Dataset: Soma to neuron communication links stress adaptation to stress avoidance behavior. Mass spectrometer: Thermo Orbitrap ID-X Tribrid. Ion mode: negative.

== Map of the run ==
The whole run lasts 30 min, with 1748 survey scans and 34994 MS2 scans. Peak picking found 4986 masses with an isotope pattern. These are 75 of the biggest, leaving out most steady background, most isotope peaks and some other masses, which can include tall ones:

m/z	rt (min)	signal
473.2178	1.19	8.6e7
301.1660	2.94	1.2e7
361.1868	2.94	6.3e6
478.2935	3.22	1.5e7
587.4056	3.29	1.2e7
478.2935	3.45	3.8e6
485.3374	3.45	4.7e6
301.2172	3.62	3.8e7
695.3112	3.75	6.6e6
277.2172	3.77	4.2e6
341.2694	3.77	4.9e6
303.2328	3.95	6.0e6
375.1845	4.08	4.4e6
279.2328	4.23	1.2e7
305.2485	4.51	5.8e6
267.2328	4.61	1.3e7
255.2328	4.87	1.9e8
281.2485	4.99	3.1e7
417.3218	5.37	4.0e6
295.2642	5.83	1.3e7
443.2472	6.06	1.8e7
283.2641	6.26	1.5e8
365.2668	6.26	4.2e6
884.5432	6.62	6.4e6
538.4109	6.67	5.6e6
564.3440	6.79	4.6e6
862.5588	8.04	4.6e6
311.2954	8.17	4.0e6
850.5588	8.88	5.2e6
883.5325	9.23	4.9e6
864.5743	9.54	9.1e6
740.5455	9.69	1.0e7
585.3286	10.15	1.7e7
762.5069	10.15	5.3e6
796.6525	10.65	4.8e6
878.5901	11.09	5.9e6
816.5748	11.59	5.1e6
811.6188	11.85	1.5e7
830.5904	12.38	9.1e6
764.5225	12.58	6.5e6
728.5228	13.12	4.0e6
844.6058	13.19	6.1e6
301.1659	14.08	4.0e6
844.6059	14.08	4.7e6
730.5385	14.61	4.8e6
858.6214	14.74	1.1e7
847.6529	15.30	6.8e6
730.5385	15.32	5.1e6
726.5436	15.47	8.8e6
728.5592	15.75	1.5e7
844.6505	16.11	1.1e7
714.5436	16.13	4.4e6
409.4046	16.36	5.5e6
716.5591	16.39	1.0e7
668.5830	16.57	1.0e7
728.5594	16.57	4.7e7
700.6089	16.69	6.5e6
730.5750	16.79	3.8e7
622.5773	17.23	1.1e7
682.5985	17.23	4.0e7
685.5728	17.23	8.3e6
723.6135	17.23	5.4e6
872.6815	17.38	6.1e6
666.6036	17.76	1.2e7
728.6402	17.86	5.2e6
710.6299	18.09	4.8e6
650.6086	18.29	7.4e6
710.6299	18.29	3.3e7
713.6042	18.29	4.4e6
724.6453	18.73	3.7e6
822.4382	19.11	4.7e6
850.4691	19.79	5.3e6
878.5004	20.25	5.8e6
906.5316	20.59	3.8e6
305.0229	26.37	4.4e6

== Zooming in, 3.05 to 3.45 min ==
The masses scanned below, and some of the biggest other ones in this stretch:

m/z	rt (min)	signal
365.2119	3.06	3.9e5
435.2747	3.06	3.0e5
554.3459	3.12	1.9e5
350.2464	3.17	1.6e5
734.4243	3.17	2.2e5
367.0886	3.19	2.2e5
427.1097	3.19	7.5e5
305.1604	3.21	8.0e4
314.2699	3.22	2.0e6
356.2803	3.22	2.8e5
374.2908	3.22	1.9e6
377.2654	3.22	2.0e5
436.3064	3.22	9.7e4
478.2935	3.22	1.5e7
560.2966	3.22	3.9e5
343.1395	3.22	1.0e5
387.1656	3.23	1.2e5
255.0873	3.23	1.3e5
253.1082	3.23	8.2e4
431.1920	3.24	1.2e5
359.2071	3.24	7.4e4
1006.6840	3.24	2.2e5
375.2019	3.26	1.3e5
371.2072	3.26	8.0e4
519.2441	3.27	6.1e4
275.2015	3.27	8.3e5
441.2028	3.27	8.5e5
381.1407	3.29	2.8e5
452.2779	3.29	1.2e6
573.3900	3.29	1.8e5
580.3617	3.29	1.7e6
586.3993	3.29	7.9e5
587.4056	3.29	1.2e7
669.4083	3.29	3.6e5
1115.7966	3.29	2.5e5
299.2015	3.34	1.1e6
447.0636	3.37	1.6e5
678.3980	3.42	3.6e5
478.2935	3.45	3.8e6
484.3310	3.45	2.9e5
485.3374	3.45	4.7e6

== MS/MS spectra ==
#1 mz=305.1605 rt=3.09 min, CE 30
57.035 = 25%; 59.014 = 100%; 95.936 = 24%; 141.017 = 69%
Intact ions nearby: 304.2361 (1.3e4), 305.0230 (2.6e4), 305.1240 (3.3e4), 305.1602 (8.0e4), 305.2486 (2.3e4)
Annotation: Ion formula probably C14H25O7-. This scan alone may not settle the call. Confidence 0.83. The spectrum may be mixed.
Assigned peaks:
m/z 57.035 C3H5O-
m/z 59.014 C2H3O2-

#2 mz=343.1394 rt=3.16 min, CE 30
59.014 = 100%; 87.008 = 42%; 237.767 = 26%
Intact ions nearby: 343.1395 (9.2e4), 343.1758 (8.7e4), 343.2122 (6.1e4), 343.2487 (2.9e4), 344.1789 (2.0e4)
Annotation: Ion formula probably C16H23O8-. Confidence 0.89. The spectrum may be mixed.
Assigned peaks:
m/z 59.014 C2H3O2-
m/z 87.008 C3H3O3-

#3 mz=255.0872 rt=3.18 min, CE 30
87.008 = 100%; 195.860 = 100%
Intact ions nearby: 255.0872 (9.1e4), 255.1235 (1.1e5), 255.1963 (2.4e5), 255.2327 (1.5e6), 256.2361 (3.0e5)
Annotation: Ion formula C12H15O6-; adduct and structure open. This scan alone may not settle the call. Confidence 0.95. The spectrum may be mixed.
Assigned peaks:
m/z 87.008 C3H3O3-

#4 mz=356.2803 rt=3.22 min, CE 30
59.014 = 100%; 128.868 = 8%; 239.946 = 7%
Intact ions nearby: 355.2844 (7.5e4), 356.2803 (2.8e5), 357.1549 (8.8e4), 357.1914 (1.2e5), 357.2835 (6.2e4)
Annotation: Ion formula C20H38NO4-; adduct and structure open. Confidence 0.97.
Assigned peaks:
m/z 59.014 C2H3O2-

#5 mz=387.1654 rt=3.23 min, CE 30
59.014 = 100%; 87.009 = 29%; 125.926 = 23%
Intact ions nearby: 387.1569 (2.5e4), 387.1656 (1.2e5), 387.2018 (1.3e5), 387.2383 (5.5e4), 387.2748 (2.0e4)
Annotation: Ion formula C18H27O9-; adduct and structure open. Confidence 0.93.
Assigned peaks:
m/z 59.014 C2H3O2-
m/z 87.009 C3H3O3-

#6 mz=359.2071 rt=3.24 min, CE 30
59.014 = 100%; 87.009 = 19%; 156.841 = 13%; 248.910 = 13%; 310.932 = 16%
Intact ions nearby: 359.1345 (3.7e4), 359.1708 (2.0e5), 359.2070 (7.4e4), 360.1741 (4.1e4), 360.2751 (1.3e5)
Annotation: Ion formula C18H31O7-; adduct and structure open. Confidence 0.90.
Assigned peaks:
m/z 59.014 C2H3O2-
m/z 87.009 C3H3O3-

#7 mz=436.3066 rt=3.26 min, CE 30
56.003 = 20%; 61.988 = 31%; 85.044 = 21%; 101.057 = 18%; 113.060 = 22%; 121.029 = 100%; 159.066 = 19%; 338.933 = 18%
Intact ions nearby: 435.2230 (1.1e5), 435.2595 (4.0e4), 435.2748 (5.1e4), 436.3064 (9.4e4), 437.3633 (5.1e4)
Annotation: Ranked ion formulas (unconfirmed): C25H42NO5-, score 0.55. Assuming C25H42NO5-: fragment formulas: 159.066 C7H11O4-, 121.029 C7H5O2-. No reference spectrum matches.

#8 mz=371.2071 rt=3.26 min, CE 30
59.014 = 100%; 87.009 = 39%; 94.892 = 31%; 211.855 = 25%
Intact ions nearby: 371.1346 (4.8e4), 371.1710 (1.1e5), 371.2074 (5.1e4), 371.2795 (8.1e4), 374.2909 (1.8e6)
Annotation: Ion formula C19H31O7-; adduct and structure open. Confidence 0.95.
Assigned peaks:
m/z 59.014 C2H3O2-
m/z 87.009 C3H3O3-

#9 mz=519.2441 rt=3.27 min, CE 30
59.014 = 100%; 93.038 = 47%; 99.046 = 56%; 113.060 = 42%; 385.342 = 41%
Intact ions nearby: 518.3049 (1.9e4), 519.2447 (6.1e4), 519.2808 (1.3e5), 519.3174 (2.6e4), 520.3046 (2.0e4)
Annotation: Ion formula probably C24H39O12-. Confidence 0.67. The spectrum may be mixed.
Assigned peaks:
m/z 59.014 C2H3O2-
m/z 99.046 C5H7O2-
m/z 113.060 C6H9O2-

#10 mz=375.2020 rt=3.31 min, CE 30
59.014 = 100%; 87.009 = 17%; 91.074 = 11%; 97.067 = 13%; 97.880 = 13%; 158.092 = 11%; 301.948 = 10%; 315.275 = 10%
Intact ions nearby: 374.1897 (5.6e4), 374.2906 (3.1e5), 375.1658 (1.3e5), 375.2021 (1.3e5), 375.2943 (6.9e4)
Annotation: Ion formula C18H31O8-; adduct and structure open. Confidence 1.00.
Assigned peaks:
m/z 59.014 C2H3O2-
m/z 87.009 C3H3O3-
m/z 97.067 C6H9O-

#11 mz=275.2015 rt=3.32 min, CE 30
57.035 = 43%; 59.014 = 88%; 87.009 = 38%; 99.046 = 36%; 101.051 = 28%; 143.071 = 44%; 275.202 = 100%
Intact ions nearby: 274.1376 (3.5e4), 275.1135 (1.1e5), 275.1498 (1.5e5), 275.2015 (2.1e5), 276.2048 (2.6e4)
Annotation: C18H27O2-; most likely C18H28O2 as [M-H]-. No structure assigned. This scan alone may not settle the call. Confidence 0.72. The spectrum may be mixed.
Assigned peaks:
m/z 57.035 C3H5O-
m/z 59.014 C2H3O2-
m/z 99.046 C5H7O2-
m/z 275.202 C18H27O2- (precursor)

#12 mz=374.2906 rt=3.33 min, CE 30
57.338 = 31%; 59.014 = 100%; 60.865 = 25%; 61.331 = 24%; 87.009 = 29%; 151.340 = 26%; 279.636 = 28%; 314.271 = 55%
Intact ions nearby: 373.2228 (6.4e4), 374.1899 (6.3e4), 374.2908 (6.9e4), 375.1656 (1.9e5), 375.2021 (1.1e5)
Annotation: Ion formula C20H40NO5-; adduct and structure open. The spectrum may be mixed.

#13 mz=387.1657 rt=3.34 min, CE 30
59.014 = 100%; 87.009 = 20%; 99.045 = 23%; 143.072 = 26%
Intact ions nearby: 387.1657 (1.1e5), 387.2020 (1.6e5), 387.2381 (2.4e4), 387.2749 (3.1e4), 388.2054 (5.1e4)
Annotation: Ion formula C18H27O9-; adduct and structure open. Confidence 0.99.
Assigned peaks:
m/z 59.014 C2H3O2-
m/z 87.009 C3H3O3-
m/z 99.045 C5H7O2-
m/z 143.072 C7H11O3-

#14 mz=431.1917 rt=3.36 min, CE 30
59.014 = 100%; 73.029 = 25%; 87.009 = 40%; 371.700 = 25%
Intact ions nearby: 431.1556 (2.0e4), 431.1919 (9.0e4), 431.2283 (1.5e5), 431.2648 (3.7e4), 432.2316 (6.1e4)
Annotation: Ion formula C20H31O10-; adduct and structure open. Confidence 0.99.
Assigned peaks:
m/z 59.014 C2H3O2-
m/z 73.029 C3H5O2-
m/z 87.009 C3H3O3-

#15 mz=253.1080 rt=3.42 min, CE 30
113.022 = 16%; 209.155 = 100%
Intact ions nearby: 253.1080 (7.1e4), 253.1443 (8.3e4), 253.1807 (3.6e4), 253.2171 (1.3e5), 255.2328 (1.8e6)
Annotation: Ion formula probably C13H17O5-. This ion alone may not settle the call. The spectrum may be mixed.

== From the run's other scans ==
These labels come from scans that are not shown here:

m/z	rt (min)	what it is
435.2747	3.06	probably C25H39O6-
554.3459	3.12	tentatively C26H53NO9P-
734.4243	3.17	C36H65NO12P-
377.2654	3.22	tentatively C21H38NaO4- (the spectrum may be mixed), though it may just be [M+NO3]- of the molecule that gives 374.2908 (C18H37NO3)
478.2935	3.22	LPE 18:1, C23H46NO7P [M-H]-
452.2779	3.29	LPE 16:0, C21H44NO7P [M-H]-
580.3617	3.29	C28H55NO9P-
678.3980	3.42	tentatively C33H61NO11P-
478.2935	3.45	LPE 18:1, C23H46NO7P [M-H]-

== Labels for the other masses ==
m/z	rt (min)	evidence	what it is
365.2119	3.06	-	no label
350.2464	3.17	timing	probably [M+Cl]- of the molecule that gives 374.2908 (C18H37NO3)
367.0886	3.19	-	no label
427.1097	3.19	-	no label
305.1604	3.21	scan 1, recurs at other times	tentatively C14H25O7- (the spectrum may be mixed) (perhaps background, or a peak's tail)
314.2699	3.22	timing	probably [M-H]- of the molecule that gives 374.2908 (C18H37NO3)
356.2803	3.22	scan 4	C20H38NO4-
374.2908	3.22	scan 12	probably C20H40NO5- (the spectrum may be mixed), which with 314.2699 and 350.2464 fits [M+CH3COO]- of C18H37NO3
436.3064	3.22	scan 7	no label
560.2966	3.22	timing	probably [M-H+CH3COONa]- of the molecule that gives 478.2935 (LPE 18:1)
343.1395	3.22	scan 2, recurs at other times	tentatively C16H23O8- (the spectrum may be mixed) (perhaps background, or a peak's tail)
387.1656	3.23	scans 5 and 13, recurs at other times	C18H27O9- (perhaps background, or a peak's tail)
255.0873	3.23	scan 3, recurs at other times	probably C12H15O6- (the spectrum may be mixed) (perhaps background, or a peak's tail)
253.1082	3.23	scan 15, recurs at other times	tentatively C13H17O5- (the spectrum may be mixed) (perhaps background, or a peak's tail)
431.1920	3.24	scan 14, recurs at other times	C20H31O10- (perhaps background, or a peak's tail)
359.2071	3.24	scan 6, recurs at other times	C18H31O7- (perhaps background, or a peak's tail)
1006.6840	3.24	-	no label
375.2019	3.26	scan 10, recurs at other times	C18H31O8- (perhaps background, or a peak's tail)
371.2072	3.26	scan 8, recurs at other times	C19H31O7- (perhaps background, or a peak's tail)
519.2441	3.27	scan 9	tentatively C24H39O12- (the spectrum may be mixed)
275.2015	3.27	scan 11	probably C18H28O2 [M-H]- (the spectrum may be mixed)
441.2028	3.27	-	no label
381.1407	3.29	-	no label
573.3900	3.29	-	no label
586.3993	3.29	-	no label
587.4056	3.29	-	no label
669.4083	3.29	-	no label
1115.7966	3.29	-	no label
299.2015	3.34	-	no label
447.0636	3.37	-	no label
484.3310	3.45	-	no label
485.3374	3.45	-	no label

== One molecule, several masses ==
- At 3.22 min, 2 masses probably come from one molecule, LPE 18:1 (C23H46NO7P): 478.2935 [M-H]- and 560.2966 [M-H+CH3COONa]-.
- At 3.22 min, 3 masses probably come from one molecule, C18H37NO3: 374.2908 [M+CH3COO]-, 314.2699 [M-H]- and 350.2464 [M+Cl]-.